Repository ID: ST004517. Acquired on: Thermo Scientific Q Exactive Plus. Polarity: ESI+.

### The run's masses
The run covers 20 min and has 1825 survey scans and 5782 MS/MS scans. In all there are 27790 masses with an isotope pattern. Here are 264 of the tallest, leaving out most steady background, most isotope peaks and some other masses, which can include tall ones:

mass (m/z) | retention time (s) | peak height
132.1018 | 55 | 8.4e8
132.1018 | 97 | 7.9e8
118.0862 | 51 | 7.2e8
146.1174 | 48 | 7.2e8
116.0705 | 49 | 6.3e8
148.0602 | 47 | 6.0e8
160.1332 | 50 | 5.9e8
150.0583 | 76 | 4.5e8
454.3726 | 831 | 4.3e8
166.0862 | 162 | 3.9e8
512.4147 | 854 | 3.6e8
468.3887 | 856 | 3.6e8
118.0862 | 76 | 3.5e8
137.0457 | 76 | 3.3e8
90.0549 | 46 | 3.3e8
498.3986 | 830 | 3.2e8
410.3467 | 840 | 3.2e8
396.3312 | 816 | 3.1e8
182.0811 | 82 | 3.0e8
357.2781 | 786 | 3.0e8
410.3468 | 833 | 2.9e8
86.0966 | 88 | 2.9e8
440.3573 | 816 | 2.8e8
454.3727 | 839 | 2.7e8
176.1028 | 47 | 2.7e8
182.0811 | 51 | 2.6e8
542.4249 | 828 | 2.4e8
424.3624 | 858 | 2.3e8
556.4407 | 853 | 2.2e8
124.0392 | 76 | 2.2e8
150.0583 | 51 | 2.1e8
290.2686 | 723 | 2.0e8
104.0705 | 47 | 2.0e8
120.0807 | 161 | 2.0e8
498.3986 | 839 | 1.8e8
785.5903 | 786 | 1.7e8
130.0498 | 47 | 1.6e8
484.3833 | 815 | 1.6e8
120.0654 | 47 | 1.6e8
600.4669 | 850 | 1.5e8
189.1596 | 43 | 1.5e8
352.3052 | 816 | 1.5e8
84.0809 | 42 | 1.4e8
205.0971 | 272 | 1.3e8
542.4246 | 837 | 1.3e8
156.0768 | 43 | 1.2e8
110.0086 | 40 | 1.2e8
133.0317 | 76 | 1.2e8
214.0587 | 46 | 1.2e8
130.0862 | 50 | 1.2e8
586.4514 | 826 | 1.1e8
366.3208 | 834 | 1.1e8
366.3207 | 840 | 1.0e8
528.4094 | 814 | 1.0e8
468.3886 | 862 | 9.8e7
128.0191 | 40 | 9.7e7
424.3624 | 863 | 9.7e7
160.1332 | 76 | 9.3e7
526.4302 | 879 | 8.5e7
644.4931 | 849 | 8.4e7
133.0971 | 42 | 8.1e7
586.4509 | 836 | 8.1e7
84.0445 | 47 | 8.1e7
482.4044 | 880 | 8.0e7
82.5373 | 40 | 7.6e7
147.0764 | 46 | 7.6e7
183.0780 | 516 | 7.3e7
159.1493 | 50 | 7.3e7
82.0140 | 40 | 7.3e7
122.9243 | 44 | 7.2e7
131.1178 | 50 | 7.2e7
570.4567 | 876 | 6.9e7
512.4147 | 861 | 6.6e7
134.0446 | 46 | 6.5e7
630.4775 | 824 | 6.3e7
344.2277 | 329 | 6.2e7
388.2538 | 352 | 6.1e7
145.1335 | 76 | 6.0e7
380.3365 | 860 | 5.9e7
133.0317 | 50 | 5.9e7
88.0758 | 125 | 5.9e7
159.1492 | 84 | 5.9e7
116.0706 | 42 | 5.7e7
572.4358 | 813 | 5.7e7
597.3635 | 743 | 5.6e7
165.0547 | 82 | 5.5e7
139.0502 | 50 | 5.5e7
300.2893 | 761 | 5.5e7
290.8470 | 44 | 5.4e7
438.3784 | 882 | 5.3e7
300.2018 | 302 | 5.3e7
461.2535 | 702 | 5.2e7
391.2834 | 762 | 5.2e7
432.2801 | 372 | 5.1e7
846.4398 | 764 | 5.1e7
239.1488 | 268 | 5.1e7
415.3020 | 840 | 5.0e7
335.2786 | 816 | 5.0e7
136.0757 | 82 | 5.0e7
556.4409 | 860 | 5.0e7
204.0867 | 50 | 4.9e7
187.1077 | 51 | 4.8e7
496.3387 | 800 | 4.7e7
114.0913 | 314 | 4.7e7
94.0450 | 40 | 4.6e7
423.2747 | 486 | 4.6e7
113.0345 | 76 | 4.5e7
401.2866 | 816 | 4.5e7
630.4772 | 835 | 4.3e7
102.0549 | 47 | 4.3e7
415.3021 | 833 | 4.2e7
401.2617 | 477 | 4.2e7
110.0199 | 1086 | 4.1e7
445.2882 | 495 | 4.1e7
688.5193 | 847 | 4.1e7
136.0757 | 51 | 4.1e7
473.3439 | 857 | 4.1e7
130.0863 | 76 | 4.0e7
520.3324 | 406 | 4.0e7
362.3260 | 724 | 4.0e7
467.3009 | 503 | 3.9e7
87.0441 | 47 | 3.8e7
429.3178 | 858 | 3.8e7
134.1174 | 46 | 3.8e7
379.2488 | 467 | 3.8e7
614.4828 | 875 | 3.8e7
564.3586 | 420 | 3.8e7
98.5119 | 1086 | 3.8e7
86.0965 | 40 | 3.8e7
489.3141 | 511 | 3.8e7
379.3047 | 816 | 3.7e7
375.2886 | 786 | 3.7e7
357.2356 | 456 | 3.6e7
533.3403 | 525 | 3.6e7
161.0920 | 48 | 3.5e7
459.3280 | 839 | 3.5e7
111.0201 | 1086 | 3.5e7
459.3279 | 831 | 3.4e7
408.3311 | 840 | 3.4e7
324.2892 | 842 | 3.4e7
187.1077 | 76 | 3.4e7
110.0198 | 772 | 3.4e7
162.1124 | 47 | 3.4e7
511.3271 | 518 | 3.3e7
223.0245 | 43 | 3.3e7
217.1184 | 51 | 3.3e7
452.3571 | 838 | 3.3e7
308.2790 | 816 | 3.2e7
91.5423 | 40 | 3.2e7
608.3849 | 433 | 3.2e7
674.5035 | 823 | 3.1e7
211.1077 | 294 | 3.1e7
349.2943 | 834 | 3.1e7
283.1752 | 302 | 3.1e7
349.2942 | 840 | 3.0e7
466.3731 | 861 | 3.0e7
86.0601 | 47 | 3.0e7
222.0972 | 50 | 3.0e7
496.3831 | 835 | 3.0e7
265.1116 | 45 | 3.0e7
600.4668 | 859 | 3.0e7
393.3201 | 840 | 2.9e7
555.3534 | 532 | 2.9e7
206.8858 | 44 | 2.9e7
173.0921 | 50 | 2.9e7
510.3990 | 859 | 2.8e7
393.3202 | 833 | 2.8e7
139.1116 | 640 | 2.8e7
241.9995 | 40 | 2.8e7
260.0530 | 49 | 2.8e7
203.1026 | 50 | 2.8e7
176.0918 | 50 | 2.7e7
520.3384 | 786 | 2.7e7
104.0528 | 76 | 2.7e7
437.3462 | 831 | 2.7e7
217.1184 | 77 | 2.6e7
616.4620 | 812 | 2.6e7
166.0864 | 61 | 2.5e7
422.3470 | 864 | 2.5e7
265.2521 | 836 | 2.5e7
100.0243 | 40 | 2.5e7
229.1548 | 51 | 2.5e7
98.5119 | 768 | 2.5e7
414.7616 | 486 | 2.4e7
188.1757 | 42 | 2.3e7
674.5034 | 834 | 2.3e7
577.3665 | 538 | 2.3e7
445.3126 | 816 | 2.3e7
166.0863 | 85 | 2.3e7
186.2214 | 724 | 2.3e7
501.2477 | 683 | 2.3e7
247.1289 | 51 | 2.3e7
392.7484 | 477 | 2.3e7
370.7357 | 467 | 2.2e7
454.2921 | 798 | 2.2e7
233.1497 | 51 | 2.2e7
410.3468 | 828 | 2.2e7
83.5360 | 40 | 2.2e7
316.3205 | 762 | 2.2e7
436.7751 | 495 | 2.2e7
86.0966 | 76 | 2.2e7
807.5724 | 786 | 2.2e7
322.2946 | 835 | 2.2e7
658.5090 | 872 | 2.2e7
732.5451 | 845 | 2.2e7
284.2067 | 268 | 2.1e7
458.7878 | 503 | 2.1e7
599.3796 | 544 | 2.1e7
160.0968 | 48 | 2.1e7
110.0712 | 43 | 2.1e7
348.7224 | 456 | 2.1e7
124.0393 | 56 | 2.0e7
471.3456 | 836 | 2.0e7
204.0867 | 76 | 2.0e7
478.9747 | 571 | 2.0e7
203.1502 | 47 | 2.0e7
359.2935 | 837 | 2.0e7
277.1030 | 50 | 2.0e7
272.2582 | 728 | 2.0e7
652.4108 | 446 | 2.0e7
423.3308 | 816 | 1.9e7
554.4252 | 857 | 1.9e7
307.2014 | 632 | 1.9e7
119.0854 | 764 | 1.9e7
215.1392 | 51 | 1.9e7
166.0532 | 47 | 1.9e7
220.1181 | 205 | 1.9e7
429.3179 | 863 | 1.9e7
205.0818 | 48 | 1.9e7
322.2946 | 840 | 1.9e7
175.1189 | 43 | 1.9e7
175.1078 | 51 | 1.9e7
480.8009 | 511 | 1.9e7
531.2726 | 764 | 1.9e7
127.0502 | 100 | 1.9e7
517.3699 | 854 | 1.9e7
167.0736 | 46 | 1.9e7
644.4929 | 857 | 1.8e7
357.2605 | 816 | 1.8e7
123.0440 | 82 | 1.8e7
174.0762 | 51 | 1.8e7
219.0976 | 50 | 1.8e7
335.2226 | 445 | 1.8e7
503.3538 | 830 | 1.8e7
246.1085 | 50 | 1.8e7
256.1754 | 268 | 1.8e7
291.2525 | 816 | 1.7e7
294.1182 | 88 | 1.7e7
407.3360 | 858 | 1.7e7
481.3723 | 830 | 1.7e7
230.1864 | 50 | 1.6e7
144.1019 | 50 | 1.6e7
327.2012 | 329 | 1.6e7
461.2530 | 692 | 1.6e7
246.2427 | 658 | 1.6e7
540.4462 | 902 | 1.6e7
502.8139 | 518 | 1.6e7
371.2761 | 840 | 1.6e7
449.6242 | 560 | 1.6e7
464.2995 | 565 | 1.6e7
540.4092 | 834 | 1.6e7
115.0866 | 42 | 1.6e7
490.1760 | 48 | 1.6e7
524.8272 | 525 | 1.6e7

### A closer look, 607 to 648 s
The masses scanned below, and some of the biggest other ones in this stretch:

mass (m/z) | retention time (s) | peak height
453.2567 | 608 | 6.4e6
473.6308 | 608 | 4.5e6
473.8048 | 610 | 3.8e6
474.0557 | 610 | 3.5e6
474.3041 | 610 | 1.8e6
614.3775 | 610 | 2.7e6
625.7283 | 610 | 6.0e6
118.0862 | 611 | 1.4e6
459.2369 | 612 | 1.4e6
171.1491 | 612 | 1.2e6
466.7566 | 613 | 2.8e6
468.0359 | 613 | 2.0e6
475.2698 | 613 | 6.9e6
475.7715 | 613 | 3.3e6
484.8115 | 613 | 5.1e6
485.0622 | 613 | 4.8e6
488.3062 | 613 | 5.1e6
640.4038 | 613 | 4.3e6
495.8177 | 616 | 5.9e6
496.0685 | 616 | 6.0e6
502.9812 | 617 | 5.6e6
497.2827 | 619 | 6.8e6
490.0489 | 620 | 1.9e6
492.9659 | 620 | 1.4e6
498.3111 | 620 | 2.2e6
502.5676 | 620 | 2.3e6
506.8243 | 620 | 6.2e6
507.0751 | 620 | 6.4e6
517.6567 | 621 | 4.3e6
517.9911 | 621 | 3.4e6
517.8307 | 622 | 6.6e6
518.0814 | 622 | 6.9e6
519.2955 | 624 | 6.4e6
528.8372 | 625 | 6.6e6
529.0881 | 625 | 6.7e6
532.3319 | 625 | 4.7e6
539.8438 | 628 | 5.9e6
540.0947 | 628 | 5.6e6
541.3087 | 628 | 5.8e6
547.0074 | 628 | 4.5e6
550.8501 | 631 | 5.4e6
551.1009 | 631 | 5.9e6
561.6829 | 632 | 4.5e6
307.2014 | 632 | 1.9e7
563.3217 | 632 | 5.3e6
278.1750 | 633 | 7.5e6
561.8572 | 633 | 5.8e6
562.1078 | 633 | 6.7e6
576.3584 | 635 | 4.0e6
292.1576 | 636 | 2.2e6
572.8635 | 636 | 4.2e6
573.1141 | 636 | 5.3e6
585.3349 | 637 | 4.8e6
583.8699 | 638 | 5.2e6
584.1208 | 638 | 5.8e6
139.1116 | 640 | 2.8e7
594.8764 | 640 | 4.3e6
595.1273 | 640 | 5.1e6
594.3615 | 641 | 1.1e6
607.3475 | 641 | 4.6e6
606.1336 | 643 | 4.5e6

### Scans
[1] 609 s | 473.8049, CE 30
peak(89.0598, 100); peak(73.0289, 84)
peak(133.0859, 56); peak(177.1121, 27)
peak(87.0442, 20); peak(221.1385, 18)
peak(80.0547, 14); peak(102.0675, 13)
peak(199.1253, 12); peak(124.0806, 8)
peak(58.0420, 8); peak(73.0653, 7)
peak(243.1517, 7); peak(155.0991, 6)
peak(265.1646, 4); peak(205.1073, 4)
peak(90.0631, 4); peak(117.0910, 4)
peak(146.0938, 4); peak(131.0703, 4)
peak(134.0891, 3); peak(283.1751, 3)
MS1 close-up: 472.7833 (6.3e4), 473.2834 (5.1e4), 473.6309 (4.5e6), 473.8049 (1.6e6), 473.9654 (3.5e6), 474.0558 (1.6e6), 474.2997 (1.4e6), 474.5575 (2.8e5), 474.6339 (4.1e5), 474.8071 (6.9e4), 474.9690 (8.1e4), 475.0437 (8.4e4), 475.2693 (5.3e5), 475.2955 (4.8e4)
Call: Fragments with one fitting formula: 89.0598 C4H9O2+, 87.0442 C4H7O2+, 73.0653 C4H9O+, 73.0289 C3H5O2+. Commonly read as 89.0598 (polyethylene glycol unit), though other structures fit. The spectrum may be mixed.

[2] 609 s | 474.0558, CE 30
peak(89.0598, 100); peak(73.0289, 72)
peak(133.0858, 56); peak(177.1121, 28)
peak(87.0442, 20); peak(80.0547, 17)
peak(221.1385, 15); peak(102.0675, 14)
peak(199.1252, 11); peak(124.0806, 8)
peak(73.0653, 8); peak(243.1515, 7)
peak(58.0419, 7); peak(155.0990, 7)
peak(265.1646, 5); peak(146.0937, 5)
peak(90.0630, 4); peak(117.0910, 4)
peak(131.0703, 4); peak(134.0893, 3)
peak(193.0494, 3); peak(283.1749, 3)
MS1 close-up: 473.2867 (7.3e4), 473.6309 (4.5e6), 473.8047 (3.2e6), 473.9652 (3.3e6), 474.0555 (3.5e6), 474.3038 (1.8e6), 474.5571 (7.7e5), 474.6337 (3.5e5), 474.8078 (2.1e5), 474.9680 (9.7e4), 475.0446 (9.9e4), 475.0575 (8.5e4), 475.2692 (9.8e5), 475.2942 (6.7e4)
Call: Ranked ion formulas (unconfirmed): C14H22NO13P2+, score 0.47. Fragments with one fitting formula: 89.0598 C4H9O2+, 87.0442 C4H7O2+, 73.0653 C4H9O+, 73.0289 C3H5O2+. Commonly read as 89.0598 (polyethylene glycol unit), though other structures fit. The spectrum may be mixed.

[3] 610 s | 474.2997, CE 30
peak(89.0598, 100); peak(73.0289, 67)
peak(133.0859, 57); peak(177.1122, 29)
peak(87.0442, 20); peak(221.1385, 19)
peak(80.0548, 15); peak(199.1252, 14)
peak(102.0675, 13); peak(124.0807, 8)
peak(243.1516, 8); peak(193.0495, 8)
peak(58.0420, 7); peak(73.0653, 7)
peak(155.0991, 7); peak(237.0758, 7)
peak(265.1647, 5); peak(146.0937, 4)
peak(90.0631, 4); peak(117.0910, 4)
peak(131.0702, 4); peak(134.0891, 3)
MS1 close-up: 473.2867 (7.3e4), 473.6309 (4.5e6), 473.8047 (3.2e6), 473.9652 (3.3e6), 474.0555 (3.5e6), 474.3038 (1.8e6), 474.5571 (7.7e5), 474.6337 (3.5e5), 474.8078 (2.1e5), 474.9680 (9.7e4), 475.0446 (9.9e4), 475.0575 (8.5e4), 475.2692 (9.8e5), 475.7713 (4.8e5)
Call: Fragments with one fitting formula: 89.0598 C4H9O2+, 87.0442 C4H7O2+, 73.0653 C4H9O+, 73.0289 C3H5O2+. Commonly read as 89.0598 (polyethylene glycol unit), though other structures fit. The spectrum may be mixed.

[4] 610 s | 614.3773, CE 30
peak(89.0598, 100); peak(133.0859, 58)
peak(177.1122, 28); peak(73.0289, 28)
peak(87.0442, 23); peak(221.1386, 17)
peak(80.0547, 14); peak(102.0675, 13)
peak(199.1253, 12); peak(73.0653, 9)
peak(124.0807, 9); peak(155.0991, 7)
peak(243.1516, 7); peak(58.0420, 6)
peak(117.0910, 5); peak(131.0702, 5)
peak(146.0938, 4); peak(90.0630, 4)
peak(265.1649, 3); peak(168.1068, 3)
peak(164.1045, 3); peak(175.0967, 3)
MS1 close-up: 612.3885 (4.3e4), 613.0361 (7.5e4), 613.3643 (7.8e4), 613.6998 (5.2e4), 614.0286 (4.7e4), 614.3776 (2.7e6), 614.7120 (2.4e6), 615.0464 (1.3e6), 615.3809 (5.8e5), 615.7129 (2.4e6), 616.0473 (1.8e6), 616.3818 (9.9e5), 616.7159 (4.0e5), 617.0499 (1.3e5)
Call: Fragments with one fitting formula: 117.0910 C6H13O2+, 89.0598 C4H9O2+, 87.0442 C4H7O2+, 73.0653 C4H9O+, 73.0289 C3H5O2+. Commonly read as 89.0598 (polyethylene glycol unit), though other structures fit. The spectrum may be mixed.

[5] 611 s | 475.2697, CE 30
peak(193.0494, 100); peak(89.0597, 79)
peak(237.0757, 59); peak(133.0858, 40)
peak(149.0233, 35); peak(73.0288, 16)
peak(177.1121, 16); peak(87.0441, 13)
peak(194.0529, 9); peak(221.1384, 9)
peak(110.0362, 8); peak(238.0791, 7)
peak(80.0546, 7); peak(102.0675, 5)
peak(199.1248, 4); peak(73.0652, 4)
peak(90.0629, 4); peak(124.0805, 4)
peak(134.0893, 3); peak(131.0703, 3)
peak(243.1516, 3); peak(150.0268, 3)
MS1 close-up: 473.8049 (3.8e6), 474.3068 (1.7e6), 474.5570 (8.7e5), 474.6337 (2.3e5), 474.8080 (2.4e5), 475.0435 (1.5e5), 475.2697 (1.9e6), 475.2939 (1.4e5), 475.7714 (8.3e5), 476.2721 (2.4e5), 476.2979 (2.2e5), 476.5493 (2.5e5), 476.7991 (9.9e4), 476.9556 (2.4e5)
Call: Reads as multiply charged ion. This ion alone may not settle the call. The spectrum may be mixed.

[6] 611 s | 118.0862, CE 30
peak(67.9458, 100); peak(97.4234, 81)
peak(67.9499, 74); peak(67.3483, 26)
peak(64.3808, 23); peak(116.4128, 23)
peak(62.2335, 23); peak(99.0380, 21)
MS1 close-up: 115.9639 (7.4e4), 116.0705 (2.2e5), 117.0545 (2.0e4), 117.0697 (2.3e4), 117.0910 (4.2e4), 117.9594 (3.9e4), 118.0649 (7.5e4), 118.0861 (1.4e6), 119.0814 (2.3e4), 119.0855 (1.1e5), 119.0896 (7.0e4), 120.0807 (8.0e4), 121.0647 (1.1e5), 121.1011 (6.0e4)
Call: Ion formula C5H12NO2+; adduct and structure open. Some main peaks are unassigned, so the spectrum may be mixed.

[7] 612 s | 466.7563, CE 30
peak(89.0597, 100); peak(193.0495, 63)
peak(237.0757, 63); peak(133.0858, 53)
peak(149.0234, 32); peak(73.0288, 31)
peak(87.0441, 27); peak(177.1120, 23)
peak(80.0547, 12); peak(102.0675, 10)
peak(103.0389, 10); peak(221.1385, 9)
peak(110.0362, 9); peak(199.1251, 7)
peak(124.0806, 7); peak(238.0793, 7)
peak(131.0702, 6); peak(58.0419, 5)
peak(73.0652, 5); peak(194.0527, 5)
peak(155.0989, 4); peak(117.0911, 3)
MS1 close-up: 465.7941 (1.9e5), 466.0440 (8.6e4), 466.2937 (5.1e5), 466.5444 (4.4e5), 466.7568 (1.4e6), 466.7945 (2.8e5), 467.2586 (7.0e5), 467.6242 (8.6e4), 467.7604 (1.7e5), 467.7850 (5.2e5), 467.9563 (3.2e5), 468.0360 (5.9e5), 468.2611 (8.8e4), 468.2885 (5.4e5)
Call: Fragments with one fitting formula: 131.0702 C6H11O3+, 103.0389 C4H7O3+, 89.0597 C4H9O2+, 87.0441 C4H7O2+, 73.0652 C4H9O+, 73.0288 C3H5O2+. Commonly read as 89.0597 (polyethylene glycol unit), though other structures fit. The spectrum may be mixed.

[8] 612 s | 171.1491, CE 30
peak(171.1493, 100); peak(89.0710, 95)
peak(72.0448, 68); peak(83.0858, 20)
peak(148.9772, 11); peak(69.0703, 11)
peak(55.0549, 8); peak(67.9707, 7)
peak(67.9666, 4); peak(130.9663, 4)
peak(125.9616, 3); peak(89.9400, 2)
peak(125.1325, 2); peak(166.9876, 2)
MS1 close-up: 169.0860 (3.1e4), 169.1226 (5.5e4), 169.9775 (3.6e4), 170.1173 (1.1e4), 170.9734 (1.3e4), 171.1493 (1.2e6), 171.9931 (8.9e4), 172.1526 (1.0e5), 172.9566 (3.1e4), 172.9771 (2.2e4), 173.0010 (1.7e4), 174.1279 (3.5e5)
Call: Ion C9H19N2O+, likely [M+H]+ of C9H18N2O; structure open.
Ranked candidates for C9H18N2O [M+H]+: 0.28 3-Cyclohexyl-1,1-dimethylurea, CN(C)C(=O)NC1CCCCC1; 0.72 not listed
Annotated peaks: 171.1493: precursor; 89.0710: C3H9N2O+ loss of C6H10; 83.0858: C6H11+ loss of C3H8N2O; 72.0448: C3H6NO+ loss of C6H13N; 69.0703: C5H9+; 55.0549: C4H7+

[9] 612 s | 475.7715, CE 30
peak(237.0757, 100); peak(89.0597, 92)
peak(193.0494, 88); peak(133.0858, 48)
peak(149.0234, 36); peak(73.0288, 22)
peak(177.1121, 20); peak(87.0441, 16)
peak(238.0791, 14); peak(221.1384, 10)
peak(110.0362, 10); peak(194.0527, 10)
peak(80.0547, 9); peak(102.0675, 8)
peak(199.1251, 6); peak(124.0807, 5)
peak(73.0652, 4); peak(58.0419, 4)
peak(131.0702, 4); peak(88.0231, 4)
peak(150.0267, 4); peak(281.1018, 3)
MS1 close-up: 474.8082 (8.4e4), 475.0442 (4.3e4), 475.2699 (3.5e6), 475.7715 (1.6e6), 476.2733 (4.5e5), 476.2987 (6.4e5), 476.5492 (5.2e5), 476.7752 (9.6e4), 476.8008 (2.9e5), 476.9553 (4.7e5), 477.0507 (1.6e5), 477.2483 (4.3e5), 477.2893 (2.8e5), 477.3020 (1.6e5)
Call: Fragments with one fitting formula: 89.0597 C4H9O2+, 87.0441 C4H7O2+, 73.0288 C3H5O2+. Commonly read as 89.0597 (polyethylene glycol unit), though other structures fit. The spectrum may be mixed.

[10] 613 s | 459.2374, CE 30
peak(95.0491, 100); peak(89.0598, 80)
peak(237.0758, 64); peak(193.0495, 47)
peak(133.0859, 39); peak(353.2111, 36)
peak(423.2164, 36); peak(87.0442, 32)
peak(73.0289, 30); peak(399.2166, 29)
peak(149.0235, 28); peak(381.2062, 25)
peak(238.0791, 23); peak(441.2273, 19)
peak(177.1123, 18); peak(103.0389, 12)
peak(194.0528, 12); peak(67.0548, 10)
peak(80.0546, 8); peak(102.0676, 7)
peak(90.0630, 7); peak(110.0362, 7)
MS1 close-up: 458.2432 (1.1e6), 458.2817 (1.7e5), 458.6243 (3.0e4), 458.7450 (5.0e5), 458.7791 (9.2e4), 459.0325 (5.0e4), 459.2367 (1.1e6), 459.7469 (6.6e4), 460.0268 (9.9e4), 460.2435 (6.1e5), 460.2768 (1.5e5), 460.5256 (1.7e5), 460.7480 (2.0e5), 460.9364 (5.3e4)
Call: Ion formula probably C26H35O7+.
Annotated peaks: 441.2273: C26H33O6+ loss of H2O; 423.2164: C26H31O5+ loss of 2 H2O; 399.2166: C24H31O5+ loss of C2H4O2; 381.2062: C24H29O4+ loss of C2H6O3; 353.2111: C23H29O3+; 237.0758: C12H13O5+; 193.0495: C10H9O4+; 149.0235: C8H5O3+; 103.0389: C4H7O3+; 95.0491: C6H7O+; 87.0442: C4H7O2+; 73.0289: C3H5O2+; 67.0548: C5H7+

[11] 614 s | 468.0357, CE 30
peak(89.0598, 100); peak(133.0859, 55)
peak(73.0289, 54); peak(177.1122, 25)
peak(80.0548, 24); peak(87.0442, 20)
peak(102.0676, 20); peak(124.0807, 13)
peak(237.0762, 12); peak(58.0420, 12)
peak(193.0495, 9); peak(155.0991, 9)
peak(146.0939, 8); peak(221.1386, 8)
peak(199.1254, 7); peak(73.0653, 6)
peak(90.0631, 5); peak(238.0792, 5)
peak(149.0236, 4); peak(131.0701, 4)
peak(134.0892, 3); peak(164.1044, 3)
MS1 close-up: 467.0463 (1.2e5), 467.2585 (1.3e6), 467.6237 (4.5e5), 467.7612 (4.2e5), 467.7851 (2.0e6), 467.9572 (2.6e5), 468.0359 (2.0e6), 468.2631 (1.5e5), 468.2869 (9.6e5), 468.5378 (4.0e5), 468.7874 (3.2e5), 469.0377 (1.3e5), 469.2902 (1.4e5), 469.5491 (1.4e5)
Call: Fragments with one fitting formula: 89.0598 C4H9O2+, 87.0442 C4H7O2+, 73.0653 C4H9O+, 73.0289 C3H5O2+. Commonly read as 89.0598 (polyethylene glycol unit), though other structures fit. The spectrum may be mixed.

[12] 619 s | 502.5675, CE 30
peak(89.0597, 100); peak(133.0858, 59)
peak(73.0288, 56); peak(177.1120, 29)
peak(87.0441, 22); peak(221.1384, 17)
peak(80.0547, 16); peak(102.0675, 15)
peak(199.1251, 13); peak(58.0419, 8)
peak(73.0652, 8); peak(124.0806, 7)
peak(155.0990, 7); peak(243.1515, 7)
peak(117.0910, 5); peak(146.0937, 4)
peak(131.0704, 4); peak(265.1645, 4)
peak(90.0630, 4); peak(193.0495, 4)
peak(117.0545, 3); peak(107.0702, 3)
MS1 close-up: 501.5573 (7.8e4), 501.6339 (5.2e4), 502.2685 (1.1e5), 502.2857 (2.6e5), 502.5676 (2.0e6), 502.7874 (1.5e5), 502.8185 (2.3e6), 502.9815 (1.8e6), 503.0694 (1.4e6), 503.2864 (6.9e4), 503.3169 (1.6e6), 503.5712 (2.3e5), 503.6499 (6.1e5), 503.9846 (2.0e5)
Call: Fragments with one fitting formula: 89.0597 C4H9O2+, 87.0441 C4H7O2+, 73.0652 C4H9O+, 73.0288 C3H5O2+. Commonly read as 89.0597 (polyethylene glycol unit), though other structures fit. The spectrum may be mixed.

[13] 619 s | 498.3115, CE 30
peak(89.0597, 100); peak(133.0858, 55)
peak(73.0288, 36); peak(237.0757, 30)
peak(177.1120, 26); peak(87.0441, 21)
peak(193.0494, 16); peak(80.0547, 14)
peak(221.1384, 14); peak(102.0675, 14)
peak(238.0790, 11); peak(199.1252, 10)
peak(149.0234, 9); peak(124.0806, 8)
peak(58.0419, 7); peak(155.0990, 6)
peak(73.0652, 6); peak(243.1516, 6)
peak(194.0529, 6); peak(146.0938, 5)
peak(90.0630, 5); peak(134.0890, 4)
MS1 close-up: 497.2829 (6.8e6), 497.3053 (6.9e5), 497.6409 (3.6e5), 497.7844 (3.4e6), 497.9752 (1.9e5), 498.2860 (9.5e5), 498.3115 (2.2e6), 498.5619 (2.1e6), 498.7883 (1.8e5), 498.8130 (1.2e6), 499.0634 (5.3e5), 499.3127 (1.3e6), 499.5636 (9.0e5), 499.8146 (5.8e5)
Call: Fragments with one fitting formula: 89.0597 C4H9O2+, 87.0441 C4H7O2+, 73.0652 C4H9O+, 73.0288 C3H5O2+. Commonly read as 89.0597 (polyethylene glycol unit), though other structures fit. The spectrum may be mixed.

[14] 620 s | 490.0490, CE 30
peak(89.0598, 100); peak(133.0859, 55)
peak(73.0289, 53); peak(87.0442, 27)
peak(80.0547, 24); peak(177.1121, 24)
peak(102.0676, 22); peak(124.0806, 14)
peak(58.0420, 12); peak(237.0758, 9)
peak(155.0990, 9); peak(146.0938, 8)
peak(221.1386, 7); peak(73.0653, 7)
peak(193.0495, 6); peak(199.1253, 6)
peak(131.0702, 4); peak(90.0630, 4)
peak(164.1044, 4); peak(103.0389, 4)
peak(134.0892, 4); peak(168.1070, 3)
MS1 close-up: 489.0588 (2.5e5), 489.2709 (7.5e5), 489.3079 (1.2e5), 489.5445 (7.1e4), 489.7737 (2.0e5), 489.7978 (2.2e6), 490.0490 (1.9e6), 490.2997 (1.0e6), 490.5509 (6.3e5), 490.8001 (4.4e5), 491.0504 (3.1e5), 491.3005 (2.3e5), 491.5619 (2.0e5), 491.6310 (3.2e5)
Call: Fragments with one fitting formula: 89.0598 C4H9O2+, 87.0442 C4H7O2+, 73.0653 C4H9O+, 73.0289 C3H5O2+. Commonly read as 89.0598 (polyethylene glycol unit), though other structures fit. The spectrum may be mixed.

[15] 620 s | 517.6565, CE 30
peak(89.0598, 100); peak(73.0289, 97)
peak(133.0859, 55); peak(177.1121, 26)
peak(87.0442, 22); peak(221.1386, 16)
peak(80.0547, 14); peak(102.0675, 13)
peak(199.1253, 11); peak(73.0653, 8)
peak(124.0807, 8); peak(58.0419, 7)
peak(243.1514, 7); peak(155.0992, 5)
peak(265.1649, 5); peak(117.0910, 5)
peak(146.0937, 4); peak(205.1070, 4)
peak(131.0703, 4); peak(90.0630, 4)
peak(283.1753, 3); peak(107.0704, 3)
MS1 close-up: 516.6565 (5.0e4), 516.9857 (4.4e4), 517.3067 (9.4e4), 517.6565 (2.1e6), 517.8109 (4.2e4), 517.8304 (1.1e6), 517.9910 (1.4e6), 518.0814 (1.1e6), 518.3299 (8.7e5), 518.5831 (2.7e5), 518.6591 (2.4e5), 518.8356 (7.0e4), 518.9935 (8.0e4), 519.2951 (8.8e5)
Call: Reads as multiply charged ion. This ion alone may not settle the call. The spectrum may be mixed.

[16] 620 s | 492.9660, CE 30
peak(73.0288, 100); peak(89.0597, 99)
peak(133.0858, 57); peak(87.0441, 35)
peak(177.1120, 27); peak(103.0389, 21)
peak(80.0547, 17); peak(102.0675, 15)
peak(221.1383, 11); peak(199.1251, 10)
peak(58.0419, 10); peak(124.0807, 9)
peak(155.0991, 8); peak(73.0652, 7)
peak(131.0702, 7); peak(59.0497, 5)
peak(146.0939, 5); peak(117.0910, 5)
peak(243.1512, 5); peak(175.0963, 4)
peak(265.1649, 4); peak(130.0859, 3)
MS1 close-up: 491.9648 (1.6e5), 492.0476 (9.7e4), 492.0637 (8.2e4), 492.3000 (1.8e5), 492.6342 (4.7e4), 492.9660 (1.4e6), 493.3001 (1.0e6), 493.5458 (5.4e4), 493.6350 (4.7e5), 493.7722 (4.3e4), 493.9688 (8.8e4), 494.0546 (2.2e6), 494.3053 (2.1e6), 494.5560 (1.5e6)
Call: Fragments with one fitting formula: 131.0702 C6H11O3+, 103.0389 C4H7O3+, 89.0597 C4H9O2+, 87.0441 C4H7O2+, 73.0652 C4H9O+, 73.0288 C3H5O2+, 59.0497 C3H7O+. Commonly read as 89.0597 (polyethylene glycol unit), though other structures fit. The spectrum may be mixed.

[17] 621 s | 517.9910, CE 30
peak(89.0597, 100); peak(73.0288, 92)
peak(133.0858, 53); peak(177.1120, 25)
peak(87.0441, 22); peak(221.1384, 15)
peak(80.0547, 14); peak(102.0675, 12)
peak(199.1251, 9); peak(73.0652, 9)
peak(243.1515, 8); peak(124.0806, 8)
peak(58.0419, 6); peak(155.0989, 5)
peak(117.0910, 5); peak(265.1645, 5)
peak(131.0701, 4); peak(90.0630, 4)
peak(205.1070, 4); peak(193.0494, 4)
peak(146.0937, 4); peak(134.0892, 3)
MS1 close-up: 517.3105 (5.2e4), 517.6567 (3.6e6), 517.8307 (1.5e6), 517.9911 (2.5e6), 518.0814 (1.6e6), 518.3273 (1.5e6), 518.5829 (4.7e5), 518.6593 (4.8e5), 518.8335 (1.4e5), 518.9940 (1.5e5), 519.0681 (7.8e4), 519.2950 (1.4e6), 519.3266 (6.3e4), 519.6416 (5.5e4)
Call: Fragments with one fitting formula: 89.0597 C4H9O2+, 87.0441 C4H7O2+, 73.0652 C4H9O+, 73.0288 C3H5O2+. Commonly read as 89.0597 (polyethylene glycol unit), though other structures fit. The spectrum may be mixed.

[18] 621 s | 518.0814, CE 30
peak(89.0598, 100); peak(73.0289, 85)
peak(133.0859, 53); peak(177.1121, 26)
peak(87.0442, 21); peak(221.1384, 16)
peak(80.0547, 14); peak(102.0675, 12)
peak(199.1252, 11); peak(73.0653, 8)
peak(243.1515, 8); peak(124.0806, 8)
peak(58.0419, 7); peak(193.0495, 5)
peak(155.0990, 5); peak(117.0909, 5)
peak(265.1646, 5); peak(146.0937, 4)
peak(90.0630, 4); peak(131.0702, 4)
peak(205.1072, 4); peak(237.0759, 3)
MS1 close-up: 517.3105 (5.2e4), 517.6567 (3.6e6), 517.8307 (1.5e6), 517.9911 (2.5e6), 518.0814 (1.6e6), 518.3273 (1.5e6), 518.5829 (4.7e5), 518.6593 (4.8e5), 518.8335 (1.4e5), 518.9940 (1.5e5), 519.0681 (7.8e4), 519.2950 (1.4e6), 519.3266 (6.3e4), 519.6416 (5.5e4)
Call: Ranked ion formulas (unconfirmed): C16H26NO14P2+, score 0.33. Fragments with one fitting formula: 117.0909 C6H13O2+, 89.0598 C4H9O2+, 87.0442 C4H7O2+, 73.0653 C4H9O+, 73.0289 C3H5O2+. Commonly read as 89.0598 (polyethylene glycol unit), though other structures fit. The spectrum may be mixed.

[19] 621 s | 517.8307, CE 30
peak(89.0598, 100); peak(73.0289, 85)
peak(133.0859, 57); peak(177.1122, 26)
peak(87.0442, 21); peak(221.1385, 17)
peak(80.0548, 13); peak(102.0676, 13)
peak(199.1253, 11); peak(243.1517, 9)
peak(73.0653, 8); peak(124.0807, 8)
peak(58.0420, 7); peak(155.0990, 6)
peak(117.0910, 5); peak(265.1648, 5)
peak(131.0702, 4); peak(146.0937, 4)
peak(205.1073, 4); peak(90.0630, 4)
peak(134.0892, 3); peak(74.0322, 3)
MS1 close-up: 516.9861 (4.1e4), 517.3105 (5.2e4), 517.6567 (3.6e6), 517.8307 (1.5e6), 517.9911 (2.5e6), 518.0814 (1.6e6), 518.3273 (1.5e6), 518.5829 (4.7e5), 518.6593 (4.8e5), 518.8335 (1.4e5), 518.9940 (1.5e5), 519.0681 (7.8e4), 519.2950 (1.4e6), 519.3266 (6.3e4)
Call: Reads as multiply charged ion. This ion alone may not settle the call. The spectrum may be mixed.

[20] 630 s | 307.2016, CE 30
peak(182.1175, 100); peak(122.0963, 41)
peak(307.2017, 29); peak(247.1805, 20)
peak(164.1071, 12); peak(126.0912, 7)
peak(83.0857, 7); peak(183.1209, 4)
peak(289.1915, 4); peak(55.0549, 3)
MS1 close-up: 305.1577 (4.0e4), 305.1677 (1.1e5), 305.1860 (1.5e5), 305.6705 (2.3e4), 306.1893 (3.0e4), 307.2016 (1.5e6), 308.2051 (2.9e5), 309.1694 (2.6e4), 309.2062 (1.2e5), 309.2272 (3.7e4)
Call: Ion formula probably C17H27N2O3+.
Annotated peaks: 307.2017: precursor; 247.1805: C15H23N2O+ loss of C2H4O2; 182.1175: C10H16NO2+; 164.1071: C10H14NO+; 126.0912: C7H12NO+; 122.0963: C8H12N+; 83.0857: C6H11+

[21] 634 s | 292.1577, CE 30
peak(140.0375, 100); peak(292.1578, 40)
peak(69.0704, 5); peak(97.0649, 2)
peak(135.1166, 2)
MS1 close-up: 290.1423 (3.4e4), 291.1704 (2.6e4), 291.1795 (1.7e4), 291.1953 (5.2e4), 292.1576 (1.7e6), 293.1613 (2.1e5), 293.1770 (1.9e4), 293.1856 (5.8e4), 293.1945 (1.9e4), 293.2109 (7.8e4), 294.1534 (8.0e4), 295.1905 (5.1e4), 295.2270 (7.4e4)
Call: Ion C13H26NO4S+, likely [M+H]+ of C13H25NO4S; structure open.
Ranked candidates for C13H25NO4S [M+H]+: 0.32 2-[[(E)-dec-2-enoyl]-methylamino]ethanesulfonic acid, CCCCCCCC=CC(=O)N(C)CCS(=O)(=O)O; 0.68 not listed
Annotated peaks: 292.1578: precursor; 140.0375: C3H10NO3S+; 69.0704: C5H9+

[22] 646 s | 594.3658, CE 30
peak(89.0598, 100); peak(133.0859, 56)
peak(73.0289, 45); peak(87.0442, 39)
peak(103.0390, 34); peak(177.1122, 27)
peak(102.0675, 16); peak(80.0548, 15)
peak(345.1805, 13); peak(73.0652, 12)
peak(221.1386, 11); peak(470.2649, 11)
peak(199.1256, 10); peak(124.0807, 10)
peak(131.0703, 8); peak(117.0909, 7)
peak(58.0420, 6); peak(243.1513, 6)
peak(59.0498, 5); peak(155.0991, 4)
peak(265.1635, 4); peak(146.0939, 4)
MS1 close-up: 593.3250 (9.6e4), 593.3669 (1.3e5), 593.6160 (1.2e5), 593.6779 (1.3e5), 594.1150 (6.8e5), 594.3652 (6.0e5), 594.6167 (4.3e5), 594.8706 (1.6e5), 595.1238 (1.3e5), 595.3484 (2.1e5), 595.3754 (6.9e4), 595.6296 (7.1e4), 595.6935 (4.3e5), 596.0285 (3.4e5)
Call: Ion formula probably C25H56NO14+. The spectrum may be mixed.
Ranked candidates for C25H52O14 [M+NH4]+: 0.11 OCCOCCOCCOCCOCCOCCOCOCCOCCOCCOCCOCCOCCO (in silico); 0.89 not listed
Annotated peaks: 265.1635: C12H25O6+; 221.1386: C10H21O5+; 177.1122: C8H17O4+; 131.0703: C6H11O3+; 117.0909: C6H13O2+; 103.0390: C4H7O3+; 89.0598: C4H9O2+; 87.0442: C4H7O2+; 73.0652: C4H9O+; 73.0289: C3H5O2+; 59.0498: C3H7O+

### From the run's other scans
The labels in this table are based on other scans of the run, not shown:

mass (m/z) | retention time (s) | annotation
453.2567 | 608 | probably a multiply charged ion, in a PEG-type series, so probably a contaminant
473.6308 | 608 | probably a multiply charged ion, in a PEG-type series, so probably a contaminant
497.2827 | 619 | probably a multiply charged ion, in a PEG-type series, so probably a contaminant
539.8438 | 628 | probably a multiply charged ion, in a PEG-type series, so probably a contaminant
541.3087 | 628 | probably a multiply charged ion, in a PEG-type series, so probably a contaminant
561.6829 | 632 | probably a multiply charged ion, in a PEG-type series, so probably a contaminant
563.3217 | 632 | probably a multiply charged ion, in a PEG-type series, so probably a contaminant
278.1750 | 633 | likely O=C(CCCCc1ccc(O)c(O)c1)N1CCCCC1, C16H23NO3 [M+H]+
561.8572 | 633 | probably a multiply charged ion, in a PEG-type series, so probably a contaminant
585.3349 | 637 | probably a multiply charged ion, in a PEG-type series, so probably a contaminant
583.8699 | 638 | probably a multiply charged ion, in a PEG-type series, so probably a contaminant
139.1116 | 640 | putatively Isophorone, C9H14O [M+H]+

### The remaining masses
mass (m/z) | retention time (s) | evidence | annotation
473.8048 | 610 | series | likely an ethoxylated polymer, one of a series 44.026 Da apart in neutral mass
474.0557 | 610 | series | likely an ethoxylated polymer, one of a series 44.026 Da apart in neutral mass
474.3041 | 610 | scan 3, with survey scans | probably an isotope peak of 473.6308
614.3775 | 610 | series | likely an ethoxylated polymer, one of a series 44.026 Da apart in neutral mass
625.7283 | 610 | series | likely an ethoxylated polymer, one of a series 44.026 Da apart in neutral mass
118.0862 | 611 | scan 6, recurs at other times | probably C5H12NO2+ (the spectrum may be mixed) (perhaps background, or a peak's tail)
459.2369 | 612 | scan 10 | tentatively C26H35O7+
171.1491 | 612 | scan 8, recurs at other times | probably C9H18N2O [M+H]+ (perhaps background, or a peak's tail)
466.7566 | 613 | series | likely an ethoxylated polymer, one of a series 44.026 Da apart in neutral mass
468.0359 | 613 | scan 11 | unknown
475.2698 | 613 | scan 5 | probably a multiply charged ion, in a PEG-type series, so probably a contaminant
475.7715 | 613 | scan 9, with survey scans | probably an isotope peak of 475.2698
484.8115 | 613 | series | likely an ethoxylated polymer, one of a series 44.026 Da apart in neutral mass
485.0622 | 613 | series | likely an ethoxylated polymer, one of a series 44.026 Da apart in neutral mass
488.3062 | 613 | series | likely an ethoxylated polymer, one of a series 44.026 Da apart in neutral mass
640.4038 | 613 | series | likely an ethoxylated polymer, one of a series 44.026 Da apart in neutral mass
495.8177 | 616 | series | likely an ethoxylated polymer, one of a series 44.026 Da apart in neutral mass
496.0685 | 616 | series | likely an ethoxylated polymer, one of a series 44.026 Da apart in neutral mass
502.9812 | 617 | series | likely an ethoxylated polymer, one of a series 44.026 Da apart in neutral mass
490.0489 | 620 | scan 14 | unknown
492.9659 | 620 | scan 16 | unknown
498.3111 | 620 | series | likely an ethoxylated polymer, one of a series 44.026 Da apart in neutral mass
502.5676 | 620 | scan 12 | unknown
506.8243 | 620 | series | likely an ethoxylated polymer, one of a series 44.026 Da apart in neutral mass
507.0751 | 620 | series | likely an ethoxylated polymer, one of a series 44.026 Da apart in neutral mass
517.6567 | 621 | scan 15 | probably a multiply charged ion, in a PEG-type series, so probably a contaminant
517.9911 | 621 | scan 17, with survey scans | probably an isotope peak of 517.6567
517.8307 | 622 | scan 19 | probably a multiply charged ion, in a PEG-type series, so probably a contaminant
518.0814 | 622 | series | likely an ethoxylated polymer, one of a series 44.026 Da apart in neutral mass
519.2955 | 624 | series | likely an ethoxylated polymer, one of a series 44.026 Da apart in neutral mass
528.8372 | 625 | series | likely an ethoxylated polymer, one of a series 44.026 Da apart in neutral mass
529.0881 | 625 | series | likely an ethoxylated polymer, one of a series 44.026 Da apart in neutral mass
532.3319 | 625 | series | likely an ethoxylated polymer, one of a series 44.026 Da apart in neutral mass
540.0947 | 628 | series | likely an ethoxylated polymer, one of a series 44.026 Da apart in neutral mass
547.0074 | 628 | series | likely an ethoxylated polymer, one of a series 44.026 Da apart in neutral mass
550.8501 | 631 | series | likely an ethoxylated polymer, one of a series 44.026 Da apart in neutral mass
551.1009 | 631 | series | likely an ethoxylated polymer, one of a series 44.026 Da apart in neutral mass
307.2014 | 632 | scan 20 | tentatively C17H27N2O3+
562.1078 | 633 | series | likely an ethoxylated polymer, one of a series 44.026 Da apart in neutral mass
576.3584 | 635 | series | likely an ethoxylated polymer, one of a series 44.026 Da apart in neutral mass
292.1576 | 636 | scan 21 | probably C13H25NO4S [M+H]+
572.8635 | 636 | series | likely an ethoxylated polymer, one of a series 44.026 Da apart in neutral mass
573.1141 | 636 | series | likely an ethoxylated polymer, one of a series 44.026 Da apart in neutral mass
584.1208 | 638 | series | likely an ethoxylated polymer, one of a series 44.026 Da apart in neutral mass
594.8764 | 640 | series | likely an ethoxylated polymer, one of a series 44.026 Da apart in neutral mass
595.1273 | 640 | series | likely an ethoxylated polymer, one of a series 44.026 Da apart in neutral mass
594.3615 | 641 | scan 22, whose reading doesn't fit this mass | unknown
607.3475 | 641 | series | likely an ethoxylated polymer, one of a series 44.026 Da apart in neutral mass
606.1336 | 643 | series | likely an ethoxylated polymer, one of a series 44.026 Da apart in neutral mass